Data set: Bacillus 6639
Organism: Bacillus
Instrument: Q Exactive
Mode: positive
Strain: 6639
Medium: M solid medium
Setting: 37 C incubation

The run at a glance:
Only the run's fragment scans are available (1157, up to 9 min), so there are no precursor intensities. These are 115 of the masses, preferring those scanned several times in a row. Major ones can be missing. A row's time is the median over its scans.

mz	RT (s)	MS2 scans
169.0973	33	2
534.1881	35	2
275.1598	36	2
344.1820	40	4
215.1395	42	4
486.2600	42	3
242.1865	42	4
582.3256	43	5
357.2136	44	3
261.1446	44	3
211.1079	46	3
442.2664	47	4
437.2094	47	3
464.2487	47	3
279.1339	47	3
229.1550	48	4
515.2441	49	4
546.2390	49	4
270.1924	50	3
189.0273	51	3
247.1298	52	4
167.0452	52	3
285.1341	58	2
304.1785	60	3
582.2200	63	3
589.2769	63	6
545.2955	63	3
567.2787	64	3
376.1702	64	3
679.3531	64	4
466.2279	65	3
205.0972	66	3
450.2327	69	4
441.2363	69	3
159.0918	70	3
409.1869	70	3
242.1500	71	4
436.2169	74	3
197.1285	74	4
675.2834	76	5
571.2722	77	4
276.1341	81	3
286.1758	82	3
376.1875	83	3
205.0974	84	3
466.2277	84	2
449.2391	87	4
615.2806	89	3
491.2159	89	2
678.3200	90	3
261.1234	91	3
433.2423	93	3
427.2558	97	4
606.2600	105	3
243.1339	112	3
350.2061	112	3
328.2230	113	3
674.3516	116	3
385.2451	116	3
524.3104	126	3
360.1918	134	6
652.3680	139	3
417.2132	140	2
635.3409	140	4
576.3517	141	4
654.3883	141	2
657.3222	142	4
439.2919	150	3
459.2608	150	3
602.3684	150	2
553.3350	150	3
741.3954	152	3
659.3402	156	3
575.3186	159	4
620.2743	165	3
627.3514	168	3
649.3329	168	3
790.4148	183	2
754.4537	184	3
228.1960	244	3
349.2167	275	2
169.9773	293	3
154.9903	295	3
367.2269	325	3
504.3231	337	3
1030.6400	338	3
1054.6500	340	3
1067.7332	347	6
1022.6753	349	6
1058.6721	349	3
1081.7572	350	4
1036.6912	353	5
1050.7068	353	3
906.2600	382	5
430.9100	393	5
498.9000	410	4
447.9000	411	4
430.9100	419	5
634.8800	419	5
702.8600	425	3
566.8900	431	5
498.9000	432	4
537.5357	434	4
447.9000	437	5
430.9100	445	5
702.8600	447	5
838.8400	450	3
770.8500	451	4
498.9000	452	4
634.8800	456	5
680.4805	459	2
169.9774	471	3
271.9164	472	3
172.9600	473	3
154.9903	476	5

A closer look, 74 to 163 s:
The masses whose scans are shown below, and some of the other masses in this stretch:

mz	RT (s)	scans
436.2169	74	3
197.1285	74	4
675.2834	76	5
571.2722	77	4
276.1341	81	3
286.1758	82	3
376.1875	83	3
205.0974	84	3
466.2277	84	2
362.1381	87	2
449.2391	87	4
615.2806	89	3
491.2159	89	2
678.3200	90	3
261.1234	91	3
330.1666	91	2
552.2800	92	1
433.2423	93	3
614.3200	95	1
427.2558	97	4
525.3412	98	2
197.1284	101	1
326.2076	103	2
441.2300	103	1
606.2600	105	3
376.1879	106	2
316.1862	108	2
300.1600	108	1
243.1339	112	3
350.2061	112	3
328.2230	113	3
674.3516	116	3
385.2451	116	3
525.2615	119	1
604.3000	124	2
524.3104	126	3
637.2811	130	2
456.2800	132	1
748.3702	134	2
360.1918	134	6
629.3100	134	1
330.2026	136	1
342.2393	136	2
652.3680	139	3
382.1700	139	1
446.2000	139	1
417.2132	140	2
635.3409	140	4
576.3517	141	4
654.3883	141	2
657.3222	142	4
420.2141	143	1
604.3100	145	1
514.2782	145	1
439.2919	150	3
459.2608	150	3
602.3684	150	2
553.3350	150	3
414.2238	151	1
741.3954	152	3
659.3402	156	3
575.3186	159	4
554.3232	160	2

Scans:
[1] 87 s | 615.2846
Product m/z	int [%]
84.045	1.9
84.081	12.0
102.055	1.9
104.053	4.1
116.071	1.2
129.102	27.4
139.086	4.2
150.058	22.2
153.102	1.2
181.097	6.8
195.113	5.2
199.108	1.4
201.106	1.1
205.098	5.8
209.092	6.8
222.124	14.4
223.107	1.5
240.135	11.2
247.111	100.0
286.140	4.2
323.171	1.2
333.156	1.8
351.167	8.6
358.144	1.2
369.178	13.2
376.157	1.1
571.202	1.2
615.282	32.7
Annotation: Ion C26H43N6O9S+, likely [M+H]+ of C26H42N6O9S; structure open. Class: Polypeptides.
Peaks: 84.081: C5H10N+; 104.053: C4H10NS+; 129.102: C6H13N2O+; 139.086: C7H11N2O+; 150.058: C5H12NO2S+; 181.097: C9H13N2O2+; 195.113: C10H15N2O2+; 205.098: C11H13N2O2+; 209.092: C10H13N2O3+; 222.124: C11H16N3O2+; 240.135: C11H18N3O3+; 286.140: C12H20N3O5+; 369.178: C16H25N4O6+; 615.282: C26H43N6O9S+ (precursor)
Structure candidates for C26H42N6O9S [M+H]+, most likely first: 0.23 CSCCC(NC(=O)C1CCCN1C(=O)C(CCC(=O)O)NC(=O)C(CCCCN)NC(=O)C1CCC(=O)N1)C(=O)O (in silico); 0.77 something else

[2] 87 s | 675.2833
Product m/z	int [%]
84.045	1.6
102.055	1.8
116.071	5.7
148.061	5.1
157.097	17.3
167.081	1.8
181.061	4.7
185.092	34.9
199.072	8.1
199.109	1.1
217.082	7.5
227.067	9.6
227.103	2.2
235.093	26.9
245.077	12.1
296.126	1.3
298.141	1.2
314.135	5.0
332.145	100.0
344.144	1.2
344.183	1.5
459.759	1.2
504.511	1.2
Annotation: The ion is C27H43N6O14+. Class: Polypeptides.
Peaks: 116.071: C5H10NO2+; 148.061: C5H10NO4+; 157.097: C7H13N2O2+; 181.061: C8H9N2O3+; 185.092: C8H13N2O3+; 199.072: C8H11N2O4+; 217.082: C8H13N2O5+; 245.077: C9H13N2O6+; 314.135: C13H20N3O6+; 332.145: C13H22N3O7+

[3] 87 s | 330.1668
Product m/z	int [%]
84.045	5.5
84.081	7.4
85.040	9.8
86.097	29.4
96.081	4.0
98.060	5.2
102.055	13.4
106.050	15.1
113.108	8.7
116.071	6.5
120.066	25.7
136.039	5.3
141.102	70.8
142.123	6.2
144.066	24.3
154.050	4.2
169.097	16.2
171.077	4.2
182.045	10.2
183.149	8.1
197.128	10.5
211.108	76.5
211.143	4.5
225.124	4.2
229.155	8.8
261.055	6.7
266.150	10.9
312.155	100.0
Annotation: Ion C14H24N3O6+, likely [M+H]+ of C14H23N3O6; structure open.
Peaks: 84.045: C4H6NO+; 84.081: C5H10N+; 85.040: C3H5N2O+; 86.097: C5H12N+; 98.060: C5H8NO+; 102.055: C4H8NO2+; 106.050: C3H8NO3+; 113.108: C6H13N2+; 116.071: C5H10NO2+; 120.066: C4H10NO3+; 136.039: C7H6NO2+ (C7H18N2O4 lost); 141.102: C7H13N2O+ (C7H11NO5 lost); 142.123: C8H16NO+ (C6H8N2O5 lost); 144.066: C6H10NO3+ (C8H14N2O3 lost); 154.050: C7H8NO3+ (C7H16N2O3 lost); 169.097: C8H13N2O2+ (C6H11NO4 lost); 171.077: C7H11N2O3+ (C7H13NO3 lost); 182.045: C8H8NO4+ (C6H16N2O2 lost); 183.149: C10H19N2O+ (C4H5NO5 lost); 197.128: C10H17N2O2+ (C4H7NO4 lost); 211.108: C10H15N2O3+ (C4H9NO3 lost); 211.143: C11H19N2O2+ (C3H5NO4 lost); 225.124: C11H17N2O3+ (C3H7NO3 lost); 229.155: C11H21N2O3+ (C3H3NO3 lost); 266.150: C13H20N3O3+ (CH2O2 + H2O lost); 312.155: C14H22N3O5+ (H2O lost)

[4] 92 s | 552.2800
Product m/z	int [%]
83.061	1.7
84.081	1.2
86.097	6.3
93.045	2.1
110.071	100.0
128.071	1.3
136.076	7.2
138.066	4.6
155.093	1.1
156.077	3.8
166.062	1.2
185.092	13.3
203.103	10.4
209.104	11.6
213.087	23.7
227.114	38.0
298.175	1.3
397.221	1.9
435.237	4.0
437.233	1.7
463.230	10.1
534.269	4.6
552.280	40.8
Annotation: Best ion formula, uncertain: C24H38N7O8+.
Peaks: 86.097: C5H12N+; 110.071: C5H8N3+; 136.076: C8H10NO+; 138.066: C6H8N3O+; 185.092: C8H13N2O3+; 203.103: C8H15N2O4+; 209.104: C9H13N4O2+; 213.087: C9H13N2O4+; 227.114: C9H15N4O3+; 463.230: C21H31N6O6+ (C3H7NO2 lost); 534.269: C24H36N7O7+ (H2O lost); 552.280: C24H38N7O8+ (precursor)

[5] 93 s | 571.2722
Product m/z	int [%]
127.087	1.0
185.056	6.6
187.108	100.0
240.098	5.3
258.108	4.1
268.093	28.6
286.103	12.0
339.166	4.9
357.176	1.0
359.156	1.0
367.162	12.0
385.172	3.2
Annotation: Ion C24H39N6O10+, likely [M+H]+ of C24H38N6O10; structure open.
Peaks: 185.056: C7H9N2O4+; 187.108: C8H15N2O3+; 240.098: C10H14N3O4+; 258.108: C10H16N3O5+; 268.093: C11H14N3O5+; 286.103: C11H16N3O6+

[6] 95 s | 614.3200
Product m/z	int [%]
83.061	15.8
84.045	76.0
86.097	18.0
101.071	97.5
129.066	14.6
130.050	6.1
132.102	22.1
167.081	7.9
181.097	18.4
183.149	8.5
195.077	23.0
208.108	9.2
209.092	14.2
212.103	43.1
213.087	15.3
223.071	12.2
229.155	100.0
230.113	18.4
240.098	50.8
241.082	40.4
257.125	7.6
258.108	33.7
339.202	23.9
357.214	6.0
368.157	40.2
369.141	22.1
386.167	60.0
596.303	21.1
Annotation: Fragments with one fitting formula: 167.081 C8H11N2O2+, 132.102 C6H14NO2+, 130.050 C5H8NO3+, 129.066 C5H9N2O2+, 101.071 C4H9N2O+, 86.097 C5H12N+, 84.045 C4H6NO+, 83.061 C4H7N2+.

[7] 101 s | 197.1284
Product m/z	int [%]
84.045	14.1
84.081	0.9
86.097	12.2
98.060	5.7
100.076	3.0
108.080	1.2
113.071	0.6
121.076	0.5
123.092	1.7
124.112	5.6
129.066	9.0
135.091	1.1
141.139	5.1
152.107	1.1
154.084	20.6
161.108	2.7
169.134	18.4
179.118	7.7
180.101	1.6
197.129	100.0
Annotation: The ion is C10H17N2O2+.
Peaks: 84.045: C4H6NO+ (C6H11NO lost); 84.081: C5H10N+ (C5H7NO2 lost); 86.097: C5H12N+ (C5H5NO2 lost); 98.060: C5H8NO+ (C5H9NO lost); 100.076: C5H10NO+ (C5H7NO lost); 108.080: C7H10N+ (C3H7NO2 lost); 123.092: C7H11N2+ (C3H6O2 lost); 124.112: C8H14N+ (C2H3NO2 lost); 129.066: C5H9N2O2+ (C5H8 lost); 135.091: C8H11N2+ (C2H6O2 lost); 141.139: C8H17N2+ (C2O2 lost); 152.107: C9H14NO+ (CH3NO lost); 161.108: C10H13N2+ (2 H2O lost); 169.134: C9H17N2O+ (CO lost); 179.118: C10H15N2O+ (H2O lost); 180.101: C10H14NO2+ (NH3 lost); 197.129: C10H17N2O2+ (precursor)

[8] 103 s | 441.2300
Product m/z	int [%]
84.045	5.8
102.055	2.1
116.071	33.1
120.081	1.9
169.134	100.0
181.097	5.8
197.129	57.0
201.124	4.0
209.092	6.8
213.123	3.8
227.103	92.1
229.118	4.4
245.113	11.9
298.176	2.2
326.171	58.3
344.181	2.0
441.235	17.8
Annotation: Fragments with one fitting formula: 169.134 C9H17N2O+, 116.071 C5H10NO2+, 84.045 C4H6NO+.

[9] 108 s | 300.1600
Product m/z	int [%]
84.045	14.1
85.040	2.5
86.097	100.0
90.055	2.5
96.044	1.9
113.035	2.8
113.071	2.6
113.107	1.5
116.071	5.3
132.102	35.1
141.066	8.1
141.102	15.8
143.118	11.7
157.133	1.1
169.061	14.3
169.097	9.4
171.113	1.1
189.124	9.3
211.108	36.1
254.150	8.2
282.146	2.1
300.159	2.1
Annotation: Fragments with one fitting formula: 143.118 C7H15N2O+, 141.102 C7H13N2O+, 132.102 C6H14NO2+, 116.071 C5H10NO2+, 86.097 C5H12N+, 84.045 C4H6NO+.

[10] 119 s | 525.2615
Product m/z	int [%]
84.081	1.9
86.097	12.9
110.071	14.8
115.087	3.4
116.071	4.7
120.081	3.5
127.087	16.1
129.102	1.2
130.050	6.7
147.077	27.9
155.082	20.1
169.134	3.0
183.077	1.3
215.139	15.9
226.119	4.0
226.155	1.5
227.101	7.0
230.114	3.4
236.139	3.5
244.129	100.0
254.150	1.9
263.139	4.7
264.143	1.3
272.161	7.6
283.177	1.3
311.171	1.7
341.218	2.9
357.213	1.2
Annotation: Fragments with one fitting formula: 155.082 C7H11N2O2+, 147.077 C5H11N2O3+, 130.050 C5H8NO3+, 127.087 C6H11N2O+, 110.071 C5H8N3+, 86.097 C5H12N+.

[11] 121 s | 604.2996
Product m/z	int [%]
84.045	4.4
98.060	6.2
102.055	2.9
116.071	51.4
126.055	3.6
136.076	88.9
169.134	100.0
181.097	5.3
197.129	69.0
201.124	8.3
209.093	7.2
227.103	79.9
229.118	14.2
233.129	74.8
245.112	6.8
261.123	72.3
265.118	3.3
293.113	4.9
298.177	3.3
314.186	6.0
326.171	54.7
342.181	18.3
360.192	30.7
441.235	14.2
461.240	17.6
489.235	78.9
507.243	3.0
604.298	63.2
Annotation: Likely beta-casochemotide-1, CC(C)C(NC(=O)C1CCCN1C(=O)C(N)Cc1ccc(O)cc1)C(=O)NC(CCC(=O)O)C(=O)N1CCCC1C(=O)O or a close isomer (C29H41N5O9, [M+H]+). Class: Polypeptides.
Peaks: 84.045: C4H6NO+; 98.060: C5H8NO+; 116.071: C5H10NO2+; 136.076: C8H10NO+; 169.134: C9H17N2O+; 181.097: C9H13N2O2+; 197.129: C10H17N2O2+; 201.124: C9H17N2O3+; 209.093: C10H13N2O3+; 227.103: C10H15N2O4+; 229.118: C10H17N2O4+; 233.129: C13H17N2O2+; 261.123: C14H17N2O3+; 293.113: C14H17N2O5+; 314.186: C18H24N3O2+; 326.171: C15H24N3O5+; 342.181: C19H24N3O3+; 360.192: C19H26N3O4+; 441.235: C20H33N4O7+ (C9H9NO2 lost); 461.240: C23H33N4O6+ (C6H9NO3 lost); 489.235: C24H33N4O7+ (C5H9NO2 lost); 604.298: C29H42N5O9+ (precursor)

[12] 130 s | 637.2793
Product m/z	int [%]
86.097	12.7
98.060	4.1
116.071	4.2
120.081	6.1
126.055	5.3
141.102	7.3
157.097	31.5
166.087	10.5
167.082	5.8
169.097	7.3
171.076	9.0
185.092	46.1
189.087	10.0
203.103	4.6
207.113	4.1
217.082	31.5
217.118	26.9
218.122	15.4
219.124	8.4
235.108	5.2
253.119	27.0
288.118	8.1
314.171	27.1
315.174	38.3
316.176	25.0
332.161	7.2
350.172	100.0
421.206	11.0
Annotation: Fragments with one fitting formula: 171.076 C7H11N2O3+, 169.097 C8H13N2O2+, 167.082 C8H11N2O2+, 157.097 C7H13N2O2+, 141.102 C7H13N2O+, 126.055 C6H8NO2+, 120.081 C8H10N+, 86.097 C5H12N+.

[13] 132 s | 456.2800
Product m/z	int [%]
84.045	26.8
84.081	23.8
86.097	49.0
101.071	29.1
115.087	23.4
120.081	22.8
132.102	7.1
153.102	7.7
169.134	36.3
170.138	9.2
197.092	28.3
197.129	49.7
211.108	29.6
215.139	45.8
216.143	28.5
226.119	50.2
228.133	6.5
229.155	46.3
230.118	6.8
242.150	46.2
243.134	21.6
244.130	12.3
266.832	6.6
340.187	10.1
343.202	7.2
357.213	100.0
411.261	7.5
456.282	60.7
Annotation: Fragments with one fitting formula: 169.134 C9H17N2O+, 132.102 C6H14NO2+, 120.081 C8H10N+, 115.087 C5H11N2O+, 101.071 C4H9N2O+, 86.097 C5H12N+, 84.081 C5H10N+, 84.045 C4H6NO+.

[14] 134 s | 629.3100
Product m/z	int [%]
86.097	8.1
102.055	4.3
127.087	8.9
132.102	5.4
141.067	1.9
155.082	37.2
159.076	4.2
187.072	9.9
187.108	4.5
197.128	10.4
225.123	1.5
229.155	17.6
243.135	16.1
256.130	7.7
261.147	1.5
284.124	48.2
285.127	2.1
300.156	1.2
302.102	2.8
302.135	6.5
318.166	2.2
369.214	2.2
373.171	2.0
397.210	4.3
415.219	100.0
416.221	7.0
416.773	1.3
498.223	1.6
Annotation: Fragments with one fitting formula: 155.082 C7H11N2O2+, 132.102 C6H14NO2+, 127.087 C6H11N2O+, 86.097 C5H12N+.

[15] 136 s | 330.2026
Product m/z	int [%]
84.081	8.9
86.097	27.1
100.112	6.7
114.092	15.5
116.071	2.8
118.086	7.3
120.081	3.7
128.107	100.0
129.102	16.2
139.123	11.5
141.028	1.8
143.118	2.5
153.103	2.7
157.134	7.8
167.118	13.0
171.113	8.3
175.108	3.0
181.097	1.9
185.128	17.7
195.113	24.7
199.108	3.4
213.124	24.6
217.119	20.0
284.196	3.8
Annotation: Ion C15H28N3O5+, likely [M+H]+ of C15H27N3O5; structure open.
Peaks: 84.081: C5H10N+; 86.097: C5H12N+; 100.112: C6H14N+; 114.092: C6H12NO+; 118.086: C5H12NO2+; 128.107: C7H14NO+; 129.102: C6H13N2O+; 139.123: C8H15N2+ (C7H13NO5 lost); 157.134: C8H17N2O+ (C7H11NO4 lost); 167.118: C9H15N2O+ (C6H13NO4 lost); 171.113: C8H15N2O2+ (C7H13NO3 lost); 185.128: C9H17N2O2+ (C6H11NO3 lost); 195.113: C10H15N2O2+ (C5H13NO3 lost); 213.124: C10H17N2O3+ (C5H11NO2 lost); 217.119: C9H17N2O4+ (C6H11NO lost)

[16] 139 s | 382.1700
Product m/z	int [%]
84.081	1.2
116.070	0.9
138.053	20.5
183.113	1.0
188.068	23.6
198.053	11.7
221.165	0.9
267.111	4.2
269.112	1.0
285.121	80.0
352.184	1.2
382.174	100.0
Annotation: Candidate ion formulas, none certain: C15H28NO10+, score 0.33.

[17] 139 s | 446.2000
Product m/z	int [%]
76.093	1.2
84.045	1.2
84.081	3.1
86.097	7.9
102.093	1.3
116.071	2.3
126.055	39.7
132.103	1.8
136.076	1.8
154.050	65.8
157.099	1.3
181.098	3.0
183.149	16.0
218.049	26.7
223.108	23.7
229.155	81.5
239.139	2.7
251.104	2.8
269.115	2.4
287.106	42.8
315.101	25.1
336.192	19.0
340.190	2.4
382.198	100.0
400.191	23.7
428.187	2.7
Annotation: Fragments with one fitting formula: 154.050 C7H8NO3+, 126.055 C6H8NO2+, 86.097 C5H12N+.

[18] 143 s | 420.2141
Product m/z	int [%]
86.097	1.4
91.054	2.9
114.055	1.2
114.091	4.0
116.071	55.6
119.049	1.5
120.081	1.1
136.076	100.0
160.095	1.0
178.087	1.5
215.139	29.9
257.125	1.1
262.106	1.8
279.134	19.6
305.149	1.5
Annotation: Best ion formula, uncertain: C21H30N3O6+.
Peaks: 114.091: C6H12NO+; 116.071: C5H10NO2+; 136.076: C8H10NO+; 215.139: C10H19N2O3+; 279.134: C14H19N2O4+ (C7H11NO2 lost)

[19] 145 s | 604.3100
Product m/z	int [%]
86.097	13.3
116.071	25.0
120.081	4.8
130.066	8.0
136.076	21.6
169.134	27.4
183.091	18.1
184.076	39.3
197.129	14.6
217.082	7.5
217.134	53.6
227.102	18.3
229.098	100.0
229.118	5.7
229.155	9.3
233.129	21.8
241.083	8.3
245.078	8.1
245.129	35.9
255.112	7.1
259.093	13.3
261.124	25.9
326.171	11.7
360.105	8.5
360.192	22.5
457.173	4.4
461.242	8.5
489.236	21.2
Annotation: Fragments with one fitting formula: 169.134 C9H17N2O+, 136.076 C8H10NO+, 130.066 C9H8N+, 116.071 C5H10NO2+, 86.097 C5H12N+.

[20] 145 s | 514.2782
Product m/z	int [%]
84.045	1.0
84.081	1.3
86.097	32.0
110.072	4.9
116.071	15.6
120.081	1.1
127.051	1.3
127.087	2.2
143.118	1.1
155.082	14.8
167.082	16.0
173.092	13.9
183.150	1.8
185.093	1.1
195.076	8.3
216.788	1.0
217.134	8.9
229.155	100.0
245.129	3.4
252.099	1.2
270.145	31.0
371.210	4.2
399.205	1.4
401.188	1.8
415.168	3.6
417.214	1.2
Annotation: Fragments with one fitting formula: 173.092 C7H13N2O3+, 167.082 C8H11N2O2+, 155.082 C7H11N2O2+, 116.071 C5H10NO2+, 86.097 C5H12N+.

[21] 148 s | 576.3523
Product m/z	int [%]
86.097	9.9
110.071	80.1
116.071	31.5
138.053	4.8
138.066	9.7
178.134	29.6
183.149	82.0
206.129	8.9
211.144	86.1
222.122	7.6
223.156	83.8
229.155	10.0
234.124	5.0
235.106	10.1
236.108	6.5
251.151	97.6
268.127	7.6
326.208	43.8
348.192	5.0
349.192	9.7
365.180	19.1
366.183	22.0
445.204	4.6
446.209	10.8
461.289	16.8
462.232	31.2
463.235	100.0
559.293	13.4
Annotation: Ion C28H46N7O6+, likely [M+H]+ of C28H45N7O6; structure open.
Peaks: 86.097: C5H12N+; 110.071: C5H8N3+; 116.071: C5H10NO2+; 138.066: C6H8N3O+; 178.134: C10H16N3+; 183.149: C10H19N2O+; 206.129: C11H16N3O+; 211.144: C11H19N2O2+; 223.156: C11H19N4O+; 229.155: C11H21N2O3+; 234.124: C12H16N3O2+; 251.151: C12H19N4O2+; 326.208: C16H28N3O4+; 348.192: C18H26N3O4+; 365.180: C15H23N7O4+•; 366.183: C23H26O4+•

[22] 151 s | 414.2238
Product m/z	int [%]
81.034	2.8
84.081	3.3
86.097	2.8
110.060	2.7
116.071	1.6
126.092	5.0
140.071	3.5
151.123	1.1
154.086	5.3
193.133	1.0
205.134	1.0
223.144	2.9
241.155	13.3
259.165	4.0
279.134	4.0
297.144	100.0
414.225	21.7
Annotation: Candidate ion formulas, none certain: C19H32N3O7+, score 0.80. If right, neutral C19H31N3O7, [M+H]+. Assuming C19H32N3O7+: fragment formulas: 297.144 C14H21N2O5+, 279.134 C14H19N2O4+, 241.155 C12H21N2O3+, 154.086 C8H12NO2+, 126.092 C7H12NO+.

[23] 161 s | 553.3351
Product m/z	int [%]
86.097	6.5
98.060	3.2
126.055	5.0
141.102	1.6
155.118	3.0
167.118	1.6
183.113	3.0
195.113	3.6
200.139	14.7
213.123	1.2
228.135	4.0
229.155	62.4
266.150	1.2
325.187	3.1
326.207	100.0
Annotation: Tentatively CCC(C)C(NC(=O)C(N)CC(N)=O)C(=O)N1CCCC1C(=O)N1CCCC1C(=O)NC(CC(C)C)C(=O)O or a related isomer (C26H44N6O7, [M+H]+).
Peaks: 86.097: C5H12N+; 126.055: C6H8NO2+; 200.139: C9H18N3O2+; 229.155: C11H21N2O3+; 326.207: C16H28N3O4+

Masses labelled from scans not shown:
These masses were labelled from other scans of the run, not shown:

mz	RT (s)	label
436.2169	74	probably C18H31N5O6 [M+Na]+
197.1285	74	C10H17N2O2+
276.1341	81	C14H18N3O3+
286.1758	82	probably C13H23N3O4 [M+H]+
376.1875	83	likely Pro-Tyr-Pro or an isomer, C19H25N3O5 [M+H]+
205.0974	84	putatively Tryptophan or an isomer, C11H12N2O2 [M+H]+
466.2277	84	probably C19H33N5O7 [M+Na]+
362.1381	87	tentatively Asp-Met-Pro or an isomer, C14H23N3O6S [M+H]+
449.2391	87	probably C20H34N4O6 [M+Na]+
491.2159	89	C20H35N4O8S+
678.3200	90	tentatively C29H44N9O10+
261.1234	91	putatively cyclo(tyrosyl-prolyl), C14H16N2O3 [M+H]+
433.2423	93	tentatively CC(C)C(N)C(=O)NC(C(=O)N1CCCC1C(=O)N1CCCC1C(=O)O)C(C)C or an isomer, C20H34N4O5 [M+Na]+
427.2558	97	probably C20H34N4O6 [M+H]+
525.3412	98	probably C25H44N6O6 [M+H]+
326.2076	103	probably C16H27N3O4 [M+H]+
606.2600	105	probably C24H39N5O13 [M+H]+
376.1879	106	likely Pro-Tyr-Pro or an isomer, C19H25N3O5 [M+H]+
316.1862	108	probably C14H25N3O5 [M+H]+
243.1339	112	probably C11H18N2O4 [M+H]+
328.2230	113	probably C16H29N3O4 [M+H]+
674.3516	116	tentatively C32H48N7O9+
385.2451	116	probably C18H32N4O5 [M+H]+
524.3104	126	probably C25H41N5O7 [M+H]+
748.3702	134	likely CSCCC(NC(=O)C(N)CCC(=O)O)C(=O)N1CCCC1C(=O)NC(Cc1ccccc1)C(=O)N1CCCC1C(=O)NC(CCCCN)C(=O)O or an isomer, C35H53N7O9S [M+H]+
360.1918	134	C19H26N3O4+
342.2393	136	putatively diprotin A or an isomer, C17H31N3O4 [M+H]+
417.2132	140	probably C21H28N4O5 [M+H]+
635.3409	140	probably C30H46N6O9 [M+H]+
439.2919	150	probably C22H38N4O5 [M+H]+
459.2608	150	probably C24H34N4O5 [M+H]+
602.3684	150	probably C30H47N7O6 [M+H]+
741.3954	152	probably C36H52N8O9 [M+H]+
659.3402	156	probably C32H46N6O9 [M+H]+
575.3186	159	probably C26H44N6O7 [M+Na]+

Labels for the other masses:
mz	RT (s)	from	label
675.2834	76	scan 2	C27H43N6O14+
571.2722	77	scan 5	probably C24H38N6O10 [M+H]+
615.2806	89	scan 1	probably C26H42N6O9S [M+H]+
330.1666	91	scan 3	probably C14H23N3O6 [M+H]+
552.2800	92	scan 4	tentatively C24H38N7O8+
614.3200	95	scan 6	not assigned
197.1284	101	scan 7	C10H17N2O2+
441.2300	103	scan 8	not assigned
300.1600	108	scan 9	not assigned
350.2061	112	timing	probably [M+Na]+ of the molecule that gives 328.2230 (C16H29N3O4)
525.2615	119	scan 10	not assigned
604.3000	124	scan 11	likely beta-casochemotide-1 or an isomer, C29H41N5O9 [M+H]+
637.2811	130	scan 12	not assigned
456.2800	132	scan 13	not assigned
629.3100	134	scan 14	not assigned
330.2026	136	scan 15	probably C15H27N3O5 [M+H]+
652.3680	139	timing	probably [M+NH4]+ of the molecule that gives 635.3409 (C30H46N6O9)
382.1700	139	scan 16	not assigned
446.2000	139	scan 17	not assigned
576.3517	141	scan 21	probably C28H45N7O6 [M+H]+
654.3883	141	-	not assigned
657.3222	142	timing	probably [M+Na]+ of the molecule that gives 635.3409 (C30H46N6O9)
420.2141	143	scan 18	tentatively C21H30N3O6+
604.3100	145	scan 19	not assigned
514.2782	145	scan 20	not assigned
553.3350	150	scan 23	tentatively CCC(C)C(NC(=O)C(N)CC(N)=O)C(=O)N1CCCC1C(=O)N1CCCC1C(=O)NC(CC(C)C)C(=O)O or an isomer, C26H44N6O7 [M+H]+
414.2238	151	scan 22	not assigned
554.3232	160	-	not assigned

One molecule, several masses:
- At 113 s, 2 masses probably come from one molecule, C16H29N3O4: 328.2230 [M+H]+ and 350.2061 [M+Na]+.
- At 140 s, 3 masses probably come from one molecule, C30H46N6O9: 635.3409 [M+H]+, 657.3222 [M+Na]+ and 652.3680 [M+NH4]+.